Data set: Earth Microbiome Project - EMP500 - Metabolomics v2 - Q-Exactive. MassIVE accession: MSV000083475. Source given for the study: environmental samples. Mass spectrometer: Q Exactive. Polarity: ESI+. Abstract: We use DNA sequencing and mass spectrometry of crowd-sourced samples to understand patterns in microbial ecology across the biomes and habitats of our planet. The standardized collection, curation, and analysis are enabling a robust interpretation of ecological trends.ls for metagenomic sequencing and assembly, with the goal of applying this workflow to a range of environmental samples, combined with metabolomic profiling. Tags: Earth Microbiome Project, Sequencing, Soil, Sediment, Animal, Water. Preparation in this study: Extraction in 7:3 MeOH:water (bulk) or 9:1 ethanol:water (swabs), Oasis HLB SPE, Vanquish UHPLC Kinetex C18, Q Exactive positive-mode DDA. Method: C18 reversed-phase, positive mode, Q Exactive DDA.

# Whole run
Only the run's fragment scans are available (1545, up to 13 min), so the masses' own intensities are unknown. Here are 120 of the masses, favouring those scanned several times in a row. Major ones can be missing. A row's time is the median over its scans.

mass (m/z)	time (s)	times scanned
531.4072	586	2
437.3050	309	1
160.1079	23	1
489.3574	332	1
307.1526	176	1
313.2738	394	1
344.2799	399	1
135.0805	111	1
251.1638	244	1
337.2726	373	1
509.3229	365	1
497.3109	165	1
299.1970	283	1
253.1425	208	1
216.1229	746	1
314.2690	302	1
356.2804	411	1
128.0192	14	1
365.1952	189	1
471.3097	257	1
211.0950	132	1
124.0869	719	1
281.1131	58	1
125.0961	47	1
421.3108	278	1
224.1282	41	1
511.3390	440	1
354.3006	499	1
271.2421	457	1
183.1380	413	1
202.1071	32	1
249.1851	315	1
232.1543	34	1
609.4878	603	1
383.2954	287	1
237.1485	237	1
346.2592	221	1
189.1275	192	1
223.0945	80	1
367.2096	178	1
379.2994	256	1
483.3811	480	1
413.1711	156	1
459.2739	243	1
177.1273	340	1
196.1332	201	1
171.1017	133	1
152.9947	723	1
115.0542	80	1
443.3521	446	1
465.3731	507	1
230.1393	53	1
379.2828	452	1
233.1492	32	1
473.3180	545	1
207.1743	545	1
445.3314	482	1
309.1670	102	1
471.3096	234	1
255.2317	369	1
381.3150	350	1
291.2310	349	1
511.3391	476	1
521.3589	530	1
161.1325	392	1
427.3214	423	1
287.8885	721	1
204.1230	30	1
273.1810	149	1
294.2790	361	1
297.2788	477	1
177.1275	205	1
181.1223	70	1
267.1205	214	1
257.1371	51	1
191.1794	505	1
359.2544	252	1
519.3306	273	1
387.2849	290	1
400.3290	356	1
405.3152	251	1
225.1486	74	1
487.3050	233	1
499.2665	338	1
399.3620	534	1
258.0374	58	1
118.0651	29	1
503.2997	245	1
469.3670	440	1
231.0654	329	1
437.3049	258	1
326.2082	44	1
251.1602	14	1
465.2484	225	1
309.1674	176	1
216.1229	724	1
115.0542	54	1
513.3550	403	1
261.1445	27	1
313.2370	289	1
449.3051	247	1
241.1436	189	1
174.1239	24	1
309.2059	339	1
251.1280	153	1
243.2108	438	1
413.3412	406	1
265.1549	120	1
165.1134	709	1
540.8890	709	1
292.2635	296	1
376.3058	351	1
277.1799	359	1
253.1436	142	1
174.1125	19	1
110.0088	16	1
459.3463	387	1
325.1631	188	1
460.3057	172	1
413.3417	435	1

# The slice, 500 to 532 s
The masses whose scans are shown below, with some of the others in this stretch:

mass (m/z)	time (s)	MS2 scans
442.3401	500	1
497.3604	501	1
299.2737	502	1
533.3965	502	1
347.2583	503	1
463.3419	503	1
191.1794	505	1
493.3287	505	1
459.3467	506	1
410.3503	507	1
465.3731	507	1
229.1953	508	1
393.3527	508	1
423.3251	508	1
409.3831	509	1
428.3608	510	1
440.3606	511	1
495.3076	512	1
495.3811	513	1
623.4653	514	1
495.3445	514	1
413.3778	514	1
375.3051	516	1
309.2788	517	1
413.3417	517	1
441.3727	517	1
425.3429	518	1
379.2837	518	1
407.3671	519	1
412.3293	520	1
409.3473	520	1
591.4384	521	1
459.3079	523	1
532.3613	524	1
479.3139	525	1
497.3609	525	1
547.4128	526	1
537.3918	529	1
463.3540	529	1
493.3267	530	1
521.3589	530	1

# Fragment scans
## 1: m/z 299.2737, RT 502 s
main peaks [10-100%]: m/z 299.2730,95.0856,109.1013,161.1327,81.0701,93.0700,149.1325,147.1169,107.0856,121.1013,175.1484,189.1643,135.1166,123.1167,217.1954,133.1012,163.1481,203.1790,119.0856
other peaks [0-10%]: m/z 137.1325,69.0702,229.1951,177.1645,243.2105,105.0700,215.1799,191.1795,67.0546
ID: The ion is C22H35+.
Peak formulas, by exact mass:
  m/z 67.0546 C5H7+
  m/z 69.0702 C5H9+
  m/z 81.0701 C6H9+
  m/z 93.0700 C7H9+
  m/z 95.0856 C7H11+
  m/z 105.0700 C8H9+
  m/z 107.0856 C8H11+
  m/z 109.1013 C8H13+
  m/z 119.0856 C9H11+
  m/z 137.1325 C10H17+
  m/z 163.1481 C12H19+
  m/z 175.1484 C13H19+
  m/z 177.1645 C13H21+
  m/z 189.1643 C14H21+
  m/z 191.1795 C14H23+
  m/z 203.1790 C15H23+ (C7H12 lost)
  m/z 215.1799 C16H23+ (C6H12 lost)
  m/z 217.1954 C16H25+ (C6H10 lost)
  m/z 229.1951 C17H25+ (C5H10 lost)
  m/z 243.2105 C18H27+ (C4H8 lost)
  m/z 299.2730 C22H35+ precursor

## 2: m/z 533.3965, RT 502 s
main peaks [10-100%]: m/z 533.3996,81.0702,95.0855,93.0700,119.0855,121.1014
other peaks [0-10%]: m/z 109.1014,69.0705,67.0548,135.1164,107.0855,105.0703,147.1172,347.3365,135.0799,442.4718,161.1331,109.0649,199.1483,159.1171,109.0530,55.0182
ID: Small ions: 119.0855 C9H11+, 109.1014 C8H13+, 109.0649 C7H9O+, 107.0855 C8H11+, 105.0703 C8H9+, 95.0855 C7H11+, 93.0700 C7H9+, 81.0702 C6H9+, 55.0182 C3H3O+. Formula: undetermined. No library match.

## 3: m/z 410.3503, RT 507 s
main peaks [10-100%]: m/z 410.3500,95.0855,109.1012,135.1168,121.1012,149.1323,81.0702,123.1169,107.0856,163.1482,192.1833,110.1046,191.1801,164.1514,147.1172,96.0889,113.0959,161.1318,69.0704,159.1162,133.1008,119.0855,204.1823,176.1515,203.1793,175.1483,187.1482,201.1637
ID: The ion is C29H45O+. What was isolated is the M+1 isotope of that ion.

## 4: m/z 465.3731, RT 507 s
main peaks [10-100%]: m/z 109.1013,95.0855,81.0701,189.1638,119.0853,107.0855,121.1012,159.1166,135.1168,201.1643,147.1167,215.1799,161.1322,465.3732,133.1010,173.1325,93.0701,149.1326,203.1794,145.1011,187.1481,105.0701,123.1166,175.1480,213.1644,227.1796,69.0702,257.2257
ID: Level 3: related to the [M+H-H2O]+ ion of methyl betulonate, C=C(C)C1CCC2(C(=O)OC)CCC3(C)C(CCC4C5(C)CCC(=O)C(C)(C)C5CCC43C)C12, with +CH2 (+14.0157 Da). 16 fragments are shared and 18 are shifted. Ion formula C32H49O2+. Likely change: one more CH2 (methylated form or homolog). The scaffold is a hypothesis.
Peak formulas, by exact mass:
  m/z 69.0702 C5H9+
  m/z 81.0701 C6H9+
  m/z 93.0701 C7H9+
  m/z 95.0855 C7H11+
  m/z 105.0701 C8H9+
  m/z 107.0855 C8H11+
  m/z 109.1013 C8H13+
  m/z 119.0853 C9H11+
  m/z 175.1480 C13H19+
  m/z 187.1481 C14H19+
  m/z 189.1638 C14H21+
  m/z 201.1643 C15H21+
  m/z 203.1794 C15H23+
  m/z 213.1644 C16H21+
  m/z 215.1799 C16H23+
  m/z 227.1796 C17H23+
  m/z 465.3732 C32H49O2+ precursor

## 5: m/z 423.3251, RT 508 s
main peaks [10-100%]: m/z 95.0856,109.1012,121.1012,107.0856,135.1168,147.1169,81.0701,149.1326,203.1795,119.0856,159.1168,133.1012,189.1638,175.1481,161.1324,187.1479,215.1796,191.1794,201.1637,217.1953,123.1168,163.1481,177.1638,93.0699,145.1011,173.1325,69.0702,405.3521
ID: The ion is C29H43O2+. Likely class: Prenol lipids.
Peak formulas, by exact mass:
  m/z 69.0702 C5H9+
  m/z 81.0701 C6H9+
  m/z 93.0699 C7H9+
  m/z 95.0856 C7H11+
  m/z 107.0856 C8H11+
  m/z 109.1012 C8H13+
  m/z 119.0856 C9H11+
  m/z 163.1481 C12H19+
  m/z 175.1481 C13H19+
  m/z 177.1638 C13H21+
  m/z 187.1479 C14H19+
  m/z 189.1638 C14H21+
  m/z 191.1794 C14H23+
  m/z 201.1637 C15H21+
  m/z 203.1795 C15H23+
  m/z 215.1796 C16H23+
  m/z 217.1953 C16H25+

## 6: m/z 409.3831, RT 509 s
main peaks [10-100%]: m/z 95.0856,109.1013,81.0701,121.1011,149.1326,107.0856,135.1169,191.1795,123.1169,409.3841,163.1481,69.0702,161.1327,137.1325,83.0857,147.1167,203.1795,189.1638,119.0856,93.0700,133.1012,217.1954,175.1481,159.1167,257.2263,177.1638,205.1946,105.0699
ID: The ion is C30H49+.
Peak formulas, by exact mass:
  m/z 69.0702 C5H9+
  m/z 81.0701 C6H9+
  m/z 83.0857 C6H11+
  m/z 93.0700 C7H9+
  m/z 95.0856 C7H11+
  m/z 105.0699 C8H9+
  m/z 107.0856 C8H11+
  m/z 109.1013 C8H13+
  m/z 119.0856 C9H11+
  m/z 137.1325 C10H17+
  m/z 163.1481 C12H19+
  m/z 175.1481 C13H19+
  m/z 177.1638 C13H21+
  m/z 189.1638 C14H21+
  m/z 191.1795 C14H23+
  m/z 203.1795 C15H23+
  m/z 205.1946 C15H25+
  m/z 217.1954 C16H25+
  m/z 257.2263 C19H29+
  m/z 409.3841 C30H49+ precursor

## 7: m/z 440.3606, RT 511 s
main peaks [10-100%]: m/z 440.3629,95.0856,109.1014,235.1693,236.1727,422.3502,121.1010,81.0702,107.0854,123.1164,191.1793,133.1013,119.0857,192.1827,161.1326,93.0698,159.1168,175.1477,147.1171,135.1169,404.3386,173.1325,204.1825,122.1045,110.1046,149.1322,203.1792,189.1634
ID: Ion formula probably C30H47O2+. What was isolated is the M+1 isotope of that ion.

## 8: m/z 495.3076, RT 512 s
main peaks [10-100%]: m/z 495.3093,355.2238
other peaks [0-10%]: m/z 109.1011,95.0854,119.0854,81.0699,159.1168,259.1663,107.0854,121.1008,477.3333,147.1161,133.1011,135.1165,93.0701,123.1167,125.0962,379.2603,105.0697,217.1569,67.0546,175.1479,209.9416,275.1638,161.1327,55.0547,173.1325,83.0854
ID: Ion formula probably C29H44NaO5+.
Peak formulas, by exact mass:
  m/z 55.0547 C4H7+
  m/z 67.0546 C5H7+
  m/z 81.0699 C6H9+
  m/z 83.0854 C6H11+
  m/z 93.0701 C7H9+
  m/z 95.0854 C7H11+
  m/z 105.0697 C8H9+
  m/z 107.0854 C8H11+
  m/z 109.1011 C8H13+
  m/z 119.0854 C9H11+
  m/z 125.0962 C8H13O+
  m/z 175.1479 C13H19+
  m/z 217.1569 C13H22NaO+
  m/z 259.1663 C15H24NaO2+
  m/z 275.1638 C17H23O3+
  m/z 355.2238 C21H32NaO3+
  m/z 379.2603 C24H36NaO2+
  m/z 495.3093 C29H44NaO5+ precursor

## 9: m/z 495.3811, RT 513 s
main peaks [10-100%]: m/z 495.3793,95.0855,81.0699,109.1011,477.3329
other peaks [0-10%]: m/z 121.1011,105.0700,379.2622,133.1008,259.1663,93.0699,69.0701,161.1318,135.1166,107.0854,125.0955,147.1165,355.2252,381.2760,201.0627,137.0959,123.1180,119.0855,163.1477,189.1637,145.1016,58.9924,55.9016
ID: Ion formula probably C31H52NaO3+.
Peak formulas, by exact mass:
  m/z 69.0701 C5H9+
  m/z 81.0699 C6H9+
  m/z 93.0699 C7H9+
  m/z 95.0855 C7H11+
  m/z 105.0700 C8H9+
  m/z 107.0854 C8H11+
  m/z 109.1011 C8H13+
  m/z 119.0855 C9H11+
  m/z 125.0955 C8H13O+
  m/z 137.0959 C9H13O+
  m/z 163.1477 C12H19+
  m/z 189.1637 C14H21+
  m/z 259.1663 C15H24NaO2+
  m/z 355.2252 C21H32NaO3+
  m/z 381.2760 C24H38NaO2+
  m/z 495.3793 C31H52NaO3+ precursor

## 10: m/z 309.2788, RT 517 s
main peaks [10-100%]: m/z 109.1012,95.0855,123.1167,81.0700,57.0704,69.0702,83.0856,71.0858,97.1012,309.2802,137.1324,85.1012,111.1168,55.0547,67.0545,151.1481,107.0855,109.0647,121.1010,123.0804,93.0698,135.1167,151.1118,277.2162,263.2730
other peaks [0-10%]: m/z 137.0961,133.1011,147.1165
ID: The ion is C20H37O2+.
Peak formulas, by exact mass:
  m/z 55.0547 C4H7+
  m/z 57.0704 C4H9+
  m/z 67.0545 C5H7+
  m/z 69.0702 C5H9+
  m/z 71.0858 C5H11+
  m/z 81.0700 C6H9+
  m/z 83.0856 C6H11+
  m/z 85.1012 C6H13+
  m/z 93.0698 C7H9+
  m/z 95.0855 C7H11+
  m/z 97.1012 C7H13+
  m/z 107.0855 C8H11+
  m/z 109.0647 C7H9O+
  m/z 109.1012 C8H13+
  m/z 111.1168 C8H15+
  m/z 123.0804 C8H11O+
  m/z 137.0961 C9H13O+
  m/z 137.1324 C10H17+
  m/z 151.1118 C10H15O+
  m/z 151.1481 C11H19+
  m/z 263.2730 C19H35+ (CH2O2 lost)
  m/z 309.2802 C20H37O2+ precursor

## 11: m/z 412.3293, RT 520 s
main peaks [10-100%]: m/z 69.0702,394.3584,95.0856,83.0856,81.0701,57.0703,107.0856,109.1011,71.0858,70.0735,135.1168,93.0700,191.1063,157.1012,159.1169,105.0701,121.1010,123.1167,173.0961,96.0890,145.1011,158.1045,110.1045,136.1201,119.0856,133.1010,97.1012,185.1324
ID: The ion is C28H43O2+. What was isolated is the M+1 isotope of that ion.

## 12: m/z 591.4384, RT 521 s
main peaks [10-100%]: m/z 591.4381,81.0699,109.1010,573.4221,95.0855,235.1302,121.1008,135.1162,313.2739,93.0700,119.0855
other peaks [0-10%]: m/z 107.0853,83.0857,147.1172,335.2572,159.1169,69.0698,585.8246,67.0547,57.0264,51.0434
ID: Small ions: 119.0855 C9H11+, 109.1010 C8H13+, 107.0853 C8H11+, 95.0855 C7H11+, 93.0700 C7H9+, 83.0857 C6H11+, 81.0699 C6H9+, 69.0698 C5H9+, 67.0547 C5H7+. Formula: undetermined. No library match.

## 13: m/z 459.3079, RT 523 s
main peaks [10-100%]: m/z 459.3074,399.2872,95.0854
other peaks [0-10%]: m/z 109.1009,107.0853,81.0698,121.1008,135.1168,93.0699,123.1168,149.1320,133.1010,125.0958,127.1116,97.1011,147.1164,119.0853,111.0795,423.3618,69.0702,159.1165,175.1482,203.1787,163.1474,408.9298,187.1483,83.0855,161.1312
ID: Ion formula probably C26H44NaO5+. Another ion of the same compound would help confirm this.
Peak formulas, by exact mass:
  m/z 69.0702 C5H9+
  m/z 81.0698 C6H9+
  m/z 83.0855 C6H11+
  m/z 93.0699 C7H9+
  m/z 95.0854 C7H11+
  m/z 97.1011 C7H13+
  m/z 107.0853 C8H11+
  m/z 109.1009 C8H13+
  m/z 111.0795 C7H11O+
  m/z 119.0853 C9H11+
  m/z 125.0958 C8H13O+
  m/z 127.1116 C8H15O+
  m/z 163.1474 C12H19+
  m/z 175.1482 C13H19+
  m/z 187.1483 C14H19+
  m/z 203.1787 C15H23+
  m/z 399.2872 C24H40NaO3+ (C2H4O2 lost)
  m/z 459.3074 C26H44NaO5+ precursor

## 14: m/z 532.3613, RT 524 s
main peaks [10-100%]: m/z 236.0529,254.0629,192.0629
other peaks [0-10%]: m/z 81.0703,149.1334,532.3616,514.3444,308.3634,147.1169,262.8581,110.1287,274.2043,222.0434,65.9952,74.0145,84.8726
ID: Small ions: 81.0703 C6H9+. Tentative formulas, best first: C29H51NNaO6+ 0.16. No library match.

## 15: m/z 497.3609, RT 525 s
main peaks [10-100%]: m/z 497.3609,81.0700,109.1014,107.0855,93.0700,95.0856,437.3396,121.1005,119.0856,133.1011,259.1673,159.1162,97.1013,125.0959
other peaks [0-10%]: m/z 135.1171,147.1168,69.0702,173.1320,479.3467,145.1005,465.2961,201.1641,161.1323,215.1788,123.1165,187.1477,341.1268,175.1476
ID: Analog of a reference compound (CC(=CCCC(C)C1CCC2(C)C3=CCC4C(C)(C)C(=O)CCC4(C)C3CCC12C)C(=O)O); mass difference +42.0106, +C2H2O. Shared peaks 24, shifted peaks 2. That gives C32H48O4 ([M+H]+). The link is tentative.
Peak formulas, by exact mass:
  m/z 69.0702 C5H9+
  m/z 81.0700 C6H9+
  m/z 93.0700 C7H9+
  m/z 95.0856 C7H11+
  m/z 107.0855 C8H11+
  m/z 109.1014 C8H13+
  m/z 119.0856 C9H11+
  m/z 125.0959 C8H13O+
  m/z 175.1476 C13H19+
  m/z 187.1477 C14H19+
  m/z 201.1641 C15H21+
  m/z 215.1788 C16H23+
  m/z 497.3609 C32H49O4+ precursor

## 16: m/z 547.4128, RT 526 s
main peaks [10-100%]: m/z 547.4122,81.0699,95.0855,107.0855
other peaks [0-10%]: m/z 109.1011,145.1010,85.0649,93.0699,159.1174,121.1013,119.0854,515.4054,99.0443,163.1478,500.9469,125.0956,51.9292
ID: Small ions: 163.1478 C12H19+, 119.0854 C9H11+, 109.1011 C8H13+, 107.0855 C8H11+, 99.0443 C5H7O2+, 95.0855 C7H11+, 93.0699 C7H9+, 85.0649 C5H9O+, 81.0699 C6H9+. Tentative formulas, best first: C37H55O3+ 0.10. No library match.

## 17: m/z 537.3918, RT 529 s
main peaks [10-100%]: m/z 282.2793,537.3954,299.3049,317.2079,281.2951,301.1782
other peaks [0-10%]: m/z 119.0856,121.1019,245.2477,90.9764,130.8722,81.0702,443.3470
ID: Small ions: 119.0856 C9H11+, 81.0702 C6H9+. Formula: undetermined. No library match.

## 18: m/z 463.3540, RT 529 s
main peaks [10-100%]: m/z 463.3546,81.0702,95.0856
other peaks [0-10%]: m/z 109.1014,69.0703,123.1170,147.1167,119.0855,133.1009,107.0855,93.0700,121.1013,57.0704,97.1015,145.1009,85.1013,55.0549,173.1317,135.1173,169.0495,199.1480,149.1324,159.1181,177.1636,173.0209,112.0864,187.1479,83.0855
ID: Ion C30H48NaO2+, likely [M+Na]+ of C30H48O2; structure open.
Peak formulas, by exact mass:
  m/z 55.0549 C4H7+
  m/z 57.0704 C4H9+
  m/z 69.0703 C5H9+
  m/z 81.0702 C6H9+
  m/z 83.0855 C6H11+
  m/z 85.1013 C6H13+
  m/z 93.0700 C7H9+
  m/z 95.0856 C7H11+
  m/z 97.1015 C7H13+
  m/z 107.0855 C8H11+
  m/z 109.1014 C8H13+
  m/z 119.0855 C9H11+
  m/z 177.1636 C13H21+
  m/z 187.1479 C14H19+
  m/z 199.1480 C15H19+
  m/z 463.3546 C30H48NaO2+ precursor

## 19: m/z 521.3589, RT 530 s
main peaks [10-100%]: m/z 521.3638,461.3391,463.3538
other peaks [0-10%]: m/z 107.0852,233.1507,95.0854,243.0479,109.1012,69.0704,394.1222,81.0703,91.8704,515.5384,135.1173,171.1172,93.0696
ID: Small ions: 171.1172 C13H15+, 109.1012 C8H13+, 107.0852 C8H11+, 95.0854 C7H11+, 93.0696 C7H9+, 81.0703 C6H9+. Formula: undetermined. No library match.

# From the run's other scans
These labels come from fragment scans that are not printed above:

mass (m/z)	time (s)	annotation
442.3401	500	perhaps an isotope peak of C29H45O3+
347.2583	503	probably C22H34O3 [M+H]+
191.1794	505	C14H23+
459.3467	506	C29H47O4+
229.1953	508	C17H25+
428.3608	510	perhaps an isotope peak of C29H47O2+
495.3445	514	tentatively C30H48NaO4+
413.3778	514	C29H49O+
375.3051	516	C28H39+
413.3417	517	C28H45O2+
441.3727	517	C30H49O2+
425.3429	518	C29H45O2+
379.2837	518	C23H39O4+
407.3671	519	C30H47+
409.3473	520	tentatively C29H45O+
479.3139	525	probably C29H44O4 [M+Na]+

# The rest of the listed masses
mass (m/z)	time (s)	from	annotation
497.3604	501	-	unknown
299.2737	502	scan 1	C22H35+
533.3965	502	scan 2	unknown
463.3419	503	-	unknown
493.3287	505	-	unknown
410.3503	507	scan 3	perhaps an isotope peak of C29H45O+
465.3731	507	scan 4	C32H49O2+
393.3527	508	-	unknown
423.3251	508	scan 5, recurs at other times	C29H43O2+ (perhaps background, or a peak's tail)
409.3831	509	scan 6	C30H49+
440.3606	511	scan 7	perhaps an isotope peak of C30H47O2+
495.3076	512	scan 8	tentatively C29H44NaO5+
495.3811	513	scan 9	tentatively C31H52NaO3+
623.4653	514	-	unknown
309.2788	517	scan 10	C20H37O2+
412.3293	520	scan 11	perhaps an isotope peak of C28H43O2+
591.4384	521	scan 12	unknown
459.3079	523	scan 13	tentatively C26H44NaO5+
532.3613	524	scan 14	unknown
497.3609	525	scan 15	probably C32H48O4 [M+H]+
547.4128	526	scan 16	unknown
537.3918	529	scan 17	unknown
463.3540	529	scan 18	probably C30H48O2 [M+Na]+
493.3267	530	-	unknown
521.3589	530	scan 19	unknown